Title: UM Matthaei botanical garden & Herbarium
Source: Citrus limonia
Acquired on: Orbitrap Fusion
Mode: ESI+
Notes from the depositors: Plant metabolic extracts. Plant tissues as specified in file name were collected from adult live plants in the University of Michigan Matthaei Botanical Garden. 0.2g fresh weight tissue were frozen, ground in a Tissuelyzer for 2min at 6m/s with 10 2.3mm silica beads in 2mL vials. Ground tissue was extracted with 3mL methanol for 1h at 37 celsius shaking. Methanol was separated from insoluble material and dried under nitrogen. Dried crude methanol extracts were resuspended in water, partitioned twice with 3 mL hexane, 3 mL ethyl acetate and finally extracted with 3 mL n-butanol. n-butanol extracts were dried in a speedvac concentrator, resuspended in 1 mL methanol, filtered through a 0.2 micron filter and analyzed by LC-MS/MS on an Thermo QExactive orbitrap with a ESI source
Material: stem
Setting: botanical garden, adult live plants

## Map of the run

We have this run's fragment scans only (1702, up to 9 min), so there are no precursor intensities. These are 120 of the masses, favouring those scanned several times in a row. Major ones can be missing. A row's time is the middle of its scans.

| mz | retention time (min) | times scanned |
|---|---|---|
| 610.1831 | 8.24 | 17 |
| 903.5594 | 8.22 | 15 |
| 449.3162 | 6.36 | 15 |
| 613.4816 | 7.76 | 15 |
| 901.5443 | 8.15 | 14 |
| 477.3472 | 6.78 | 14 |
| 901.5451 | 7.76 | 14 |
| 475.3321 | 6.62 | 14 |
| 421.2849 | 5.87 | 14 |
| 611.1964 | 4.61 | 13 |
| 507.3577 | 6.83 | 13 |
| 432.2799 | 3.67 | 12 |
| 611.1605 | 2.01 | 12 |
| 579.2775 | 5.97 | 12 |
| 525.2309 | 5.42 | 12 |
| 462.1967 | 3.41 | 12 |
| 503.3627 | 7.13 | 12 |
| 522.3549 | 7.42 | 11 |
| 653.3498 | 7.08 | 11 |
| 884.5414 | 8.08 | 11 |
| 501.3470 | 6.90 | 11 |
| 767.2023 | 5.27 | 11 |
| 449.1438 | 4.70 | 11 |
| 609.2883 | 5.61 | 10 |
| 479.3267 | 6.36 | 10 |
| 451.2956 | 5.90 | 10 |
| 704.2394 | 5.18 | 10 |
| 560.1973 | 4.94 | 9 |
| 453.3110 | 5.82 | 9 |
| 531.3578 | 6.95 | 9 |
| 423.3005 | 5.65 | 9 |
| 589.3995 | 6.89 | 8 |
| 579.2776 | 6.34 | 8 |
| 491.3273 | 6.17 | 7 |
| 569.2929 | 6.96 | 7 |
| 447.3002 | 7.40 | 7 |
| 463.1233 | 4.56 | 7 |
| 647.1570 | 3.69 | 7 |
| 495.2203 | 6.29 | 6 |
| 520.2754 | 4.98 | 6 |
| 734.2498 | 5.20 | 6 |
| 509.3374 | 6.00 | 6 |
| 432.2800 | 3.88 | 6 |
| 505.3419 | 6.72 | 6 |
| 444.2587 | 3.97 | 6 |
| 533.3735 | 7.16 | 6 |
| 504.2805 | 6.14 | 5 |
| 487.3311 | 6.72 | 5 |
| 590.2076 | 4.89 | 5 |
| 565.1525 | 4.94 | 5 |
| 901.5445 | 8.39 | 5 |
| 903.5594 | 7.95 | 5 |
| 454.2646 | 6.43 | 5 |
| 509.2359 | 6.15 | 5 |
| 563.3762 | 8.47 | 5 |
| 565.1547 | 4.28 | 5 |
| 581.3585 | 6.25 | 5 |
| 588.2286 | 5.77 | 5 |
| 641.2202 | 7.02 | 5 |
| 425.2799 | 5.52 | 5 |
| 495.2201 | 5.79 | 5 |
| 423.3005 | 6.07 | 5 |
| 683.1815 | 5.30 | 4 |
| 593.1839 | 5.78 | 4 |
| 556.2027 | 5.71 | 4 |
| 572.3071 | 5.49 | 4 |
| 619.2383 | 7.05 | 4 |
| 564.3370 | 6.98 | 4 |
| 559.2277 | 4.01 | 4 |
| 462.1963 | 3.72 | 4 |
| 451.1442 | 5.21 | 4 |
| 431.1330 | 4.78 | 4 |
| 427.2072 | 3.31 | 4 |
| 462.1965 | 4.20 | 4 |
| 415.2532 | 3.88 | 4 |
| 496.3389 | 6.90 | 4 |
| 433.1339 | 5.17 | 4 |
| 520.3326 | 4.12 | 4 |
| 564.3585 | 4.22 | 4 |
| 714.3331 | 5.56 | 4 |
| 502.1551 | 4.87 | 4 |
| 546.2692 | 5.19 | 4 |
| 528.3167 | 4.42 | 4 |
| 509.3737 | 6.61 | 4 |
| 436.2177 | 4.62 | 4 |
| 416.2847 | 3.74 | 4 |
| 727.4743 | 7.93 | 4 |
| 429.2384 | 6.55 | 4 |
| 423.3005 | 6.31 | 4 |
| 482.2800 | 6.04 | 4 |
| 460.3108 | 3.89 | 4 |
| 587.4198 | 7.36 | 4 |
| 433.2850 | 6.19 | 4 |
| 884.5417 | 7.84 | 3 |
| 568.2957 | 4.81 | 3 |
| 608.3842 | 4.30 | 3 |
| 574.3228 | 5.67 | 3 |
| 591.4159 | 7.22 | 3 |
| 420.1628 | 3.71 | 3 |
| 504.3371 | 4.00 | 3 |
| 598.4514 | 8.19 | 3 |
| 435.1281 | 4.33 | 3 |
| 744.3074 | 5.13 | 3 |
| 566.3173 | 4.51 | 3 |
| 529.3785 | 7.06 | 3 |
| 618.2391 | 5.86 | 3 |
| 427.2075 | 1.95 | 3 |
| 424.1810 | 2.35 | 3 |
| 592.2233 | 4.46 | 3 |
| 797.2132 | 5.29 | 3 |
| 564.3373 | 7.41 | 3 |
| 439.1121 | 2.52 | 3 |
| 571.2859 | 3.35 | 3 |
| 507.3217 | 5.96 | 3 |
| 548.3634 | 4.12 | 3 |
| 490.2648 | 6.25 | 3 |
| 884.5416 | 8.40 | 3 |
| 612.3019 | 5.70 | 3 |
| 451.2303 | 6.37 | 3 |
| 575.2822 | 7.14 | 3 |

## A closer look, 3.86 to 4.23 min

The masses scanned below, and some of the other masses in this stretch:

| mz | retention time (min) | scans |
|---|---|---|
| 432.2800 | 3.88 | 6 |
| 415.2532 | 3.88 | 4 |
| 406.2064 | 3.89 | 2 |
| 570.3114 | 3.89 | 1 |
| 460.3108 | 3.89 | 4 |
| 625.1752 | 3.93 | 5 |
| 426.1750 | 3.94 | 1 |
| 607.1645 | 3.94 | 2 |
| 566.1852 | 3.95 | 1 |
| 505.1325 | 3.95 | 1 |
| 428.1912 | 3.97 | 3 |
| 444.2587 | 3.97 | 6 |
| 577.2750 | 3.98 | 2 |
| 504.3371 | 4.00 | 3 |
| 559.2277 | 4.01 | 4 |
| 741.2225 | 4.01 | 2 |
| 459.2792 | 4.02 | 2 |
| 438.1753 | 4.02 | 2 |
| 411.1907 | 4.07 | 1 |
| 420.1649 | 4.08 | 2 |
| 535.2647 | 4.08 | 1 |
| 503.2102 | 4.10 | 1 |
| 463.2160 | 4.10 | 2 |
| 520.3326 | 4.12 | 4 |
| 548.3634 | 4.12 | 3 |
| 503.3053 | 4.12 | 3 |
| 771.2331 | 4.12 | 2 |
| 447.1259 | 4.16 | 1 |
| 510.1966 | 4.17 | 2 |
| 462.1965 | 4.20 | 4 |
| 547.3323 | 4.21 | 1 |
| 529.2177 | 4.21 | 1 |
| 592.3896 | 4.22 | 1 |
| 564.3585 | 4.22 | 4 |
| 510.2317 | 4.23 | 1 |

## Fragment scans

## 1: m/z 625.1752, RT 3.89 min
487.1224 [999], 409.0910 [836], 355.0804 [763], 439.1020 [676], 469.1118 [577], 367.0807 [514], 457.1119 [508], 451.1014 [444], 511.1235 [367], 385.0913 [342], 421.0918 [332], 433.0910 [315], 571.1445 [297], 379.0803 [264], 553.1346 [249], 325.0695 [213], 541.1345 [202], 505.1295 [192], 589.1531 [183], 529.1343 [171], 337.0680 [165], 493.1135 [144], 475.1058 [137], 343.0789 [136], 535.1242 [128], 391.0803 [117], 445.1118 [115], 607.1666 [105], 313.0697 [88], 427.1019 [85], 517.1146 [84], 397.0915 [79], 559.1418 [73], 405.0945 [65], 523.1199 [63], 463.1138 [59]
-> Ion formula C28H33O16+; adduct and structure open. Confidence 1.00.
Fragment ions:
m/z 607.1666 C28H31O15+ (loss of H2O)
m/z 571.1445 C28H27O13+ (loss of 3 H2O)
m/z 553.1346 C28H25O12+
m/z 541.1345 C27H25O12+
m/z 535.1242 C28H23O11+
m/z 529.1343 C26H25O12+
m/z 511.1235 C26H23O11+
m/z 493.1135 C26H21O10+
m/z 487.1224 C24H23O11+ (loss of C4H10O5)
m/z 457.1119 C23H21O10+ (loss of C5H12O6)
m/z 427.1019 C22H19O9+ (loss of C6H14O7)
m/z 397.0915 C21H17O8+
m/z 385.0913 C20H17O8+
m/z 367.0807 C20H15O7+
m/z 355.0804 C19H15O7+

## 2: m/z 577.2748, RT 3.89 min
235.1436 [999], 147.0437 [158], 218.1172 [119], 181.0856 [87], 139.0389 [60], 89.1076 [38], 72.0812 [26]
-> Low-mass fragments fit 139.0389 C7H7O3+. Ranked ion formulas (unconfirmed): C29H41N2O10+ 0.50.

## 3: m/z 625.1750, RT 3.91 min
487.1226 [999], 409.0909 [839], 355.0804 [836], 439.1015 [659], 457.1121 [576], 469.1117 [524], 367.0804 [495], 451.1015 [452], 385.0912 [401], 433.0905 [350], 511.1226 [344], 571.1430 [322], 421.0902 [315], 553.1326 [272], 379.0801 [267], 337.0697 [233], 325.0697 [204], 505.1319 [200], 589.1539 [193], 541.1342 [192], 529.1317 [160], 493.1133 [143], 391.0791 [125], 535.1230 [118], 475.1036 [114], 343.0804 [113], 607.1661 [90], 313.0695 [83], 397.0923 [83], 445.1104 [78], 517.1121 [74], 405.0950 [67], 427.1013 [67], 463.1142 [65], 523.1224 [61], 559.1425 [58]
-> Ion formula C28H33O16+; adduct and structure open.

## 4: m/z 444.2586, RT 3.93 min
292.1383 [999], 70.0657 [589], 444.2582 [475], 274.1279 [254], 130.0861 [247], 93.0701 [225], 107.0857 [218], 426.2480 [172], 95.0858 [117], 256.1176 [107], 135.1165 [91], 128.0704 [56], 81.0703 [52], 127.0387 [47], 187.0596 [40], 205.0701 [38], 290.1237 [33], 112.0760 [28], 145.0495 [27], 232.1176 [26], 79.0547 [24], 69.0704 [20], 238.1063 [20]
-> Ion formula C22H38NO8+; adduct and structure open. Confidence 0.92.
Fragment ions:
m/z 444.2582 C22H38NO8+ precursor
m/z 426.2480 C22H36NO7+ (loss of H2O)
m/z 274.1279 C12H20NO6+ (loss of C10H18O2)
m/z 256.1176 C12H18NO5+ (loss of C10H20O3)
m/z 135.1165 C10H15+
m/z 130.0861 C6H12NO2+
m/z 128.0704 C6H10NO2+
m/z 127.0387 C6H7O3+
m/z 107.0857 C8H11+
m/z 95.0858 C7H11+
m/z 93.0701 C7H9+
m/z 81.0703 C6H9+
m/z 70.0657 C4H8N+

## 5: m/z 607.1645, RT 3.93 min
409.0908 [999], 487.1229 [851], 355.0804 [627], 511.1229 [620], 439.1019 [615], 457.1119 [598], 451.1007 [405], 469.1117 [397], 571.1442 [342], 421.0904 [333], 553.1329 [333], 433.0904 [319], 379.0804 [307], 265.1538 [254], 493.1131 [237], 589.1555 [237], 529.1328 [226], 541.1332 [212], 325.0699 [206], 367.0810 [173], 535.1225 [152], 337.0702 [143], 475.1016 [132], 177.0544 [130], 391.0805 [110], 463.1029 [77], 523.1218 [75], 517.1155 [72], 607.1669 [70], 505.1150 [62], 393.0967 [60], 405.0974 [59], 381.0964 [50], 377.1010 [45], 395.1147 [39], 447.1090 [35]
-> C28H31O15+; most likely C28H30O15 as [M+H]+. No structure assigned. Confidence 0.98. Class: Flavonoids.
Fragment ions:
m/z 607.1669 C28H31O15+ precursor
m/z 589.1555 C28H29O14+ (loss of H2O)
m/z 571.1442 C28H27O13+ (loss of 2 H2O)
m/z 553.1329 C28H25O12+ (loss of 3 H2O)
m/z 541.1332 C27H25O12+
m/z 535.1225 C28H23O11+
m/z 529.1328 C26H25O12+ (loss of C2H6O3)
m/z 511.1229 C26H23O11+
m/z 505.1150 C27H21O10+
m/z 493.1131 C26H21O10+
m/z 487.1229 C24H23O11+ (loss of C4H8O4)
m/z 475.1016 C26H19O9+
m/z 463.1029 C25H19O9+
m/z 457.1119 C23H21O10+ (loss of C5H10O5)
m/z 439.1019 C23H19O9+ (loss of C5H12O6)
m/z 409.0908 C22H17O8+ (loss of C6H14O7)
m/z 393.0967 C22H17O7+
m/z 381.0964 C21H17O7+
m/z 379.0804 C21H15O7+
m/z 367.0810 C20H15O7+
m/z 337.0702 C19H13O6+
m/z 325.0699 C18H13O6+
m/z 177.0544 C10H9O3+

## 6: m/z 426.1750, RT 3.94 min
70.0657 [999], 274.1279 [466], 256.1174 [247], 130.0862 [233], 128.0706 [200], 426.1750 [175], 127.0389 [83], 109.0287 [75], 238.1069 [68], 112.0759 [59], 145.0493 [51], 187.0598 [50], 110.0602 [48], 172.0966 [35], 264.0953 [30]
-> C20H28NO9+; most likely C20H27NO9 as [M+H]+. No structure assigned. This scan alone may not settle the call. Confidence 0.77.
Fragment ions:
m/z 426.1750 C20H28NO9+ precursor
m/z 274.1279 C12H20NO6+ (loss of C8H8O3)
m/z 256.1174 C12H18NO5+ (loss of C8H10O4)
m/z 238.1069 C12H16NO4+ (loss of C8H12O5)
m/z 187.0598 C8H11O5+
m/z 145.0493 C6H9O4+
m/z 130.0862 C6H12NO2+
m/z 128.0706 C6H10NO2+
m/z 127.0389 C6H7O3+
m/z 112.0759 C6H10NO+
m/z 110.0602 C6H8NO+
m/z 109.0287 C6H5O2+
m/z 70.0657 C4H8N+

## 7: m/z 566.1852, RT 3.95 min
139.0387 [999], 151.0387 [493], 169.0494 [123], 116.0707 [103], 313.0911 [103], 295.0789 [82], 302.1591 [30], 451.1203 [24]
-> Ion formula probably C26H32NO13+. This scan alone may not settle the call. Confidence 0.61.
Fragment ions:
m/z 313.0911 C14H17O8+
m/z 169.0494 C8H9O4+
m/z 151.0387 C8H7O3+
m/z 139.0387 C7H7O3+
m/z 116.0707 C5H10NO2+

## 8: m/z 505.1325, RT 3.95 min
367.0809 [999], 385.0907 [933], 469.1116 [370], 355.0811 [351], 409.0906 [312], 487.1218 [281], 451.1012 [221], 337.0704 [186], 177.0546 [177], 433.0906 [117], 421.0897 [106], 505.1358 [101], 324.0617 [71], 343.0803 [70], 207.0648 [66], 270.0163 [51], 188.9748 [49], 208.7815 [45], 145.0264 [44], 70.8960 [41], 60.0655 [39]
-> Ion formula probably C24H25O12+.

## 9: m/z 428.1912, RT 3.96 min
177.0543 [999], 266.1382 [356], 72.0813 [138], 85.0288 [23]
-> Ion formula C20H30NO9+; adduct and structure open. Confidence 0.94.
Fragment ions:
m/z 266.1382 C14H20NO4+ (loss of C6H10O5)
m/z 177.0543 C10H9O3+
m/z 72.0813 C4H10N+

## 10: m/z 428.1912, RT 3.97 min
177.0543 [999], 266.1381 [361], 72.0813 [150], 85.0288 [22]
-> Ion formula C20H30NO9+; adduct and structure open. Confidence 0.94.
Fragment ions:
m/z 266.1381 C14H20NO4+ (loss of C6H10O5)
m/z 177.0543 C10H9O3+
m/z 72.0813 C4H10N+

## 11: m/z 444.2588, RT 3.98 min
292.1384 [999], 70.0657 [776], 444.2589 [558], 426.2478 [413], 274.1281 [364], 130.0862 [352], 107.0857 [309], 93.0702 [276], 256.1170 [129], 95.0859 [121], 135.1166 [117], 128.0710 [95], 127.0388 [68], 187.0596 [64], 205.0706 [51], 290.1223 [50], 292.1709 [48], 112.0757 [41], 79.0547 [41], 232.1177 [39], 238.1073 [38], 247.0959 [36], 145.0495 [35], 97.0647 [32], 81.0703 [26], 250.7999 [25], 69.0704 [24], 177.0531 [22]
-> Ion formula C22H38NO8+; adduct and structure open. Confidence 0.92.
Fragment ions:
m/z 444.2589 C22H38NO8+ precursor
m/z 426.2478 C22H36NO7+ (loss of H2O)
m/z 292.1384 C12H22NO7+ (loss of C10H16O)
m/z 274.1281 C12H20NO6+ (loss of C10H18O2)
m/z 205.0706 C8H13O6+
m/z 187.0596 C8H11O5+
m/z 135.1166 C10H15+
m/z 130.0862 C6H12NO2+
m/z 128.0710 C6H10NO2+
m/z 127.0388 C6H7O3+
m/z 112.0757 C6H10NO+
m/z 107.0857 C8H11+
m/z 95.0859 C7H11+
m/z 93.0702 C7H9+
m/z 79.0547 C6H7+
m/z 70.0657 C4H8N+

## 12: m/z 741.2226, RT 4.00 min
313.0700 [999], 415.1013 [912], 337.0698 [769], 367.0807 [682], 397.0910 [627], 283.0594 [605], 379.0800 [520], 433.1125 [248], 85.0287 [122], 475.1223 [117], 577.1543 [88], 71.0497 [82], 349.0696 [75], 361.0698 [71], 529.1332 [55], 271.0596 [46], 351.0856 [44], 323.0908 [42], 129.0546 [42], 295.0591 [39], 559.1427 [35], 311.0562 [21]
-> [M+H]+ of C33H40O19; a weak lead is 7-O-[alpha-rhamnosyl-(1->2)-glucosyl]isovitexin, CC1OC(OC2C(Oc3cc4oc(-c5ccc(O)cc5)cc(=O)c4c(O)c3C3OC(CO)C(O)C(O)C3O)OC(CO)C(O)C2O)C(O)C(O)C1O or something close to it. Confidence 0.52.
Structure candidates for C33H40O19 [M+H]+, most likely first:
7-O-[alpha-rhamnosyl-(1->2)-glucosyl]isovitexin, CC1OC(OC2C(Oc3cc4oc(-c5ccc(O)cc5)cc(=O)c4c(O)c3C3OC(CO)C(O)C(O)C3O)OC(CO)C(O)C2O)C(O)C(O)C1O (0.21)
CC1OC(OCC2OC(Oc3cc4oc(-c5ccc(O)cc5)cc(=O)c4c(O)c3C3OC(CO)C(O)C(O)C3O)C(O)C(O)C2O)C(O)C(O)C1O (0.04)
something else (0.75)
Fragment ions:
m/z 577.1543 C27H29O14+ (loss of C6H12O5)
m/z 529.1332 C26H25O12+
m/z 433.1125 C21H21O10+
m/z 397.0910 C21H17O8+
m/z 367.0807 C20H15O7+
m/z 351.0856 C20H15O6+
m/z 323.0908 C19H15O5+
m/z 313.0700 C17H13O6+
m/z 283.0594 C16H11O5+
m/z 271.0596 C15H11O5+
m/z 129.0546 C6H9O3+
m/z 85.0287 C4H5O2+
m/z 71.0497 C4H7O+

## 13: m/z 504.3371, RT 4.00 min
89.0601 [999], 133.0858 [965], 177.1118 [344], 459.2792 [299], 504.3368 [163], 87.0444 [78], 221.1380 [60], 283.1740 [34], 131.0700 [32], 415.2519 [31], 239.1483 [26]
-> Tentatively CCOCCOCCOCCOCCOCCOCCOCCOCCOCCOCCO (C22H46O11, [M+NH4]+). Confidence 0.64.
Structure candidates for C22H46O11 [M+NH4]+, most likely first:
CCOCCOCCOCCOCCOCCOCCOCCOCCOCCOCCO (0.64)
OCCOCCOCCOCCOCCCCOCCOCCOCCOCCOCCO (0.03)
something else (0.33)
Fragment ions:
m/z 504.3368 C22H50NO11+ precursor
m/z 459.2792 C20H43O11+ (loss of C2H7N)
m/z 221.1380 C10H21O5+
m/z 177.1118 C8H17O4+
m/z 133.0858 C6H13O3+
m/z 89.0601 C4H9O2+
m/z 87.0444 C4H7O2+

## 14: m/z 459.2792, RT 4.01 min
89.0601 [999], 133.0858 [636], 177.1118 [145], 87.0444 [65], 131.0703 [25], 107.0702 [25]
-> Ion formula C20H43O11+; adduct and structure open. Confidence 0.99.
Fragment ions:
m/z 177.1118 C8H17O4+
m/z 133.0858 C6H13O3+
m/z 89.0601 C4H9O2+
m/z 87.0444 C4H7O2+

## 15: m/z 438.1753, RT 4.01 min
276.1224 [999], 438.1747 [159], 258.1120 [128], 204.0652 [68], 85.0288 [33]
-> Ion formula C21H28NO9+; adduct and structure open. Confidence 1.00.
Fragment ions:
m/z 438.1747 C21H28NO9+ precursor
m/z 276.1224 C15H18NO4+ (loss of C6H10O5)
m/z 258.1120 C15H16NO3+ (loss of C6H12O6)
m/z 204.0652 C11H10NO3+

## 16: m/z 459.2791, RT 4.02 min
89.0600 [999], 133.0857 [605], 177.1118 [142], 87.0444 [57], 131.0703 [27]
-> Ion formula C20H43O11+; adduct and structure open. Confidence 0.99. Class: Organooxygen compounds.
Fragment ions:
m/z 177.1118 C8H17O4+
m/z 133.0857 C6H13O3+
m/z 89.0600 C4H9O2+
m/z 87.0444 C4H7O2+

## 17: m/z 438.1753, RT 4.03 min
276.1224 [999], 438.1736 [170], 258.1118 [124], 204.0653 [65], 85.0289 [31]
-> C21H28NO9+; most likely C21H27NO9 as [M+H]+. No structure assigned. Confidence 0.96.
Fragment ions:
m/z 438.1736 C21H28NO9+ precursor
m/z 276.1224 C15H18NO4+ (loss of C6H10O5)
m/z 258.1118 C15H16NO3+ (loss of C6H12O6)
m/z 204.0653 C11H10NO3+

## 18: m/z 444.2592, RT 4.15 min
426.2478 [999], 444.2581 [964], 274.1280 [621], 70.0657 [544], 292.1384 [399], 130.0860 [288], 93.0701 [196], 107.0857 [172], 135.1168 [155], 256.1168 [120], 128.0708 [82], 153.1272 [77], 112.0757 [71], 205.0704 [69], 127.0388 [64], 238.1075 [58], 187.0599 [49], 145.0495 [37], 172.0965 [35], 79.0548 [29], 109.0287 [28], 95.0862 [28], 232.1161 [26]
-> Ion formula C22H38NO8+; adduct and structure open. Confidence 0.92.
Fragment ions:
m/z 444.2581 C22H38NO8+ precursor
m/z 426.2478 C22H36NO7+ (loss of H2O)
m/z 292.1384 C12H22NO7+ (loss of C10H16O)
m/z 274.1280 C12H20NO6+ (loss of C10H18O2)
m/z 238.1075 C12H16NO4+
m/z 205.0704 C8H13O6+
m/z 187.0599 C8H11O5+
m/z 153.1272 C10H17O+
m/z 135.1168 C10H15+
m/z 130.0860 C6H12NO2+
m/z 128.0708 C6H10NO2+
m/z 127.0388 C6H7O3+
m/z 112.0757 C6H10NO+
m/z 107.0857 C8H11+
m/z 93.0701 C7H9+
m/z 70.0657 C4H8N+

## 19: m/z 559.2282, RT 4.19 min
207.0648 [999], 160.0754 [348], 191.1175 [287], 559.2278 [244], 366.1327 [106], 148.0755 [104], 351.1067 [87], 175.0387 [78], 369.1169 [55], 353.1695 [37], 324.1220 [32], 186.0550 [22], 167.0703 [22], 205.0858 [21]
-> C28H35N2O10+; most likely C28H34N2O10 as [M+H]+. No structure assigned. Confidence 0.80.
Structure candidates for C28H34N2O10 [M+H]+, most likely first:
CNCCc1c[nH]c2ccc(OC3OC(COC(=O)C=Cc4cc(OC)c(O)c(OC)c4)C(O)C(O)C3O)cc12 (in silico) (0.16)
something else (0.84)
Fragment ions:
m/z 559.2278 C28H35N2O10+ precursor
m/z 351.1067 C17H19O8+
m/z 207.0648 C11H11O4+
m/z 191.1175 C11H15N2O+
m/z 175.0387 C10H7O3+
m/z 160.0754 C10H10NO+
m/z 148.0755 C9H10NO+

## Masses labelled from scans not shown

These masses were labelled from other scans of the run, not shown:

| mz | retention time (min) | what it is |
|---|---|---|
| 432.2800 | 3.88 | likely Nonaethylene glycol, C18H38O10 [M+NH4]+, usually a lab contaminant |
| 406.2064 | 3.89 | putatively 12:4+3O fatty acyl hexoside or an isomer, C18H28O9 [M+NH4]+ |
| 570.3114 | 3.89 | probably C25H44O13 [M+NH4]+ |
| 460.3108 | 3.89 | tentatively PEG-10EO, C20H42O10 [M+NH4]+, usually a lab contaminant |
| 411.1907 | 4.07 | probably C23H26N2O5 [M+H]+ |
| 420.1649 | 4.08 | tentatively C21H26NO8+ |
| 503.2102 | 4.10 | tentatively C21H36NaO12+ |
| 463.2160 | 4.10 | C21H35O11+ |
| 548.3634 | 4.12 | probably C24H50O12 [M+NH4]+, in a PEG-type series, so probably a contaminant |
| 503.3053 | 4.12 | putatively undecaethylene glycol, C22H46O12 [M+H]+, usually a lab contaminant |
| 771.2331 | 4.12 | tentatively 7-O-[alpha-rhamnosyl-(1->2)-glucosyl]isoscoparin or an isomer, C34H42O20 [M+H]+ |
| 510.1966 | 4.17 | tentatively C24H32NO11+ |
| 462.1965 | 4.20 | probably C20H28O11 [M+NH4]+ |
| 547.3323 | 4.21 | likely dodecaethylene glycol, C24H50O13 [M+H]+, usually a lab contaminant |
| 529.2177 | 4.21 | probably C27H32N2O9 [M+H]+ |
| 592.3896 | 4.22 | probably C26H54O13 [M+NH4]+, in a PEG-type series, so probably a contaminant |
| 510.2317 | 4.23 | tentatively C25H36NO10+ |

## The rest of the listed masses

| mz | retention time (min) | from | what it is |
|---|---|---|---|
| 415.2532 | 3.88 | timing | probably [M+H]+ of the molecule that gives 432.2800 (likely Nonaethylene glycol), usually a lab contaminant |
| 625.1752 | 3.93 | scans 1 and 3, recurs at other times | C28H33O16+ (perhaps background, or a peak's tail) |
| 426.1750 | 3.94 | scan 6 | probably C20H27NO9 [M+H]+ |
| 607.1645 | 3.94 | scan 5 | probably C28H30O15 [M+H]+ |
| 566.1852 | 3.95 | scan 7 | tentatively C26H32NO13+ |
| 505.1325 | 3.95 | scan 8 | tentatively C24H25O12+ |
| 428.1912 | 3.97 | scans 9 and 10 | C20H30NO9+ |
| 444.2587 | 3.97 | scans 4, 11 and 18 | C22H38NO8+ |
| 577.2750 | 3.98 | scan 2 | unlabelled |
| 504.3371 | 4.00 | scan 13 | tentatively CCOCCOCCOCCOCCOCCOCCOCCOCCOCCOCCO, C22H46O11 [M+NH4]+, usually a lab contaminant |
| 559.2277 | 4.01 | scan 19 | probably C28H34N2O10 [M+H]+ |
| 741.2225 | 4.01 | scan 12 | tentatively 7-O-[alpha-rhamnosyl-(1->2)-glucosyl]isovitexin or an isomer, C33H40O19 [M+H]+ |
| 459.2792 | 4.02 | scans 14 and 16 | C20H43O11+, in a PEG-type series, so probably a contaminant |
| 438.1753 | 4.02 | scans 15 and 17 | probably C21H27NO9 [M+H]+ |
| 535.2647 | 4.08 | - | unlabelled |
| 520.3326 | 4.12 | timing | probably [M+NH4]+ of the molecule that gives 503.3053 (putatively undecaethylene glycol), usually a lab contaminant |
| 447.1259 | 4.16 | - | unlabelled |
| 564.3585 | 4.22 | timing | probably [M+NH4]+ of the molecule that gives 547.3323 (likely dodecaethylene glycol), usually a lab contaminant |

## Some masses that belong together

- At 3.88 min, 2 masses probably come from one molecule, likely Nonaethylene glycol (C18H38O10), usually a lab contaminant: 432.2800 [M+NH4]+ and 415.2532 [M+H]+.
- At 4.12 min, 2 masses probably come from one molecule, putatively undecaethylene glycol (C22H46O12), usually a lab contaminant: 503.3053 [M+H]+ and 520.3326 [M+NH4]+.
- At 4.21 min, 2 masses probably come from one molecule, likely dodecaethylene glycol (C24H50O13), usually a lab contaminant: 547.3323 [M+H]+ and 564.3585 [M+NH4]+.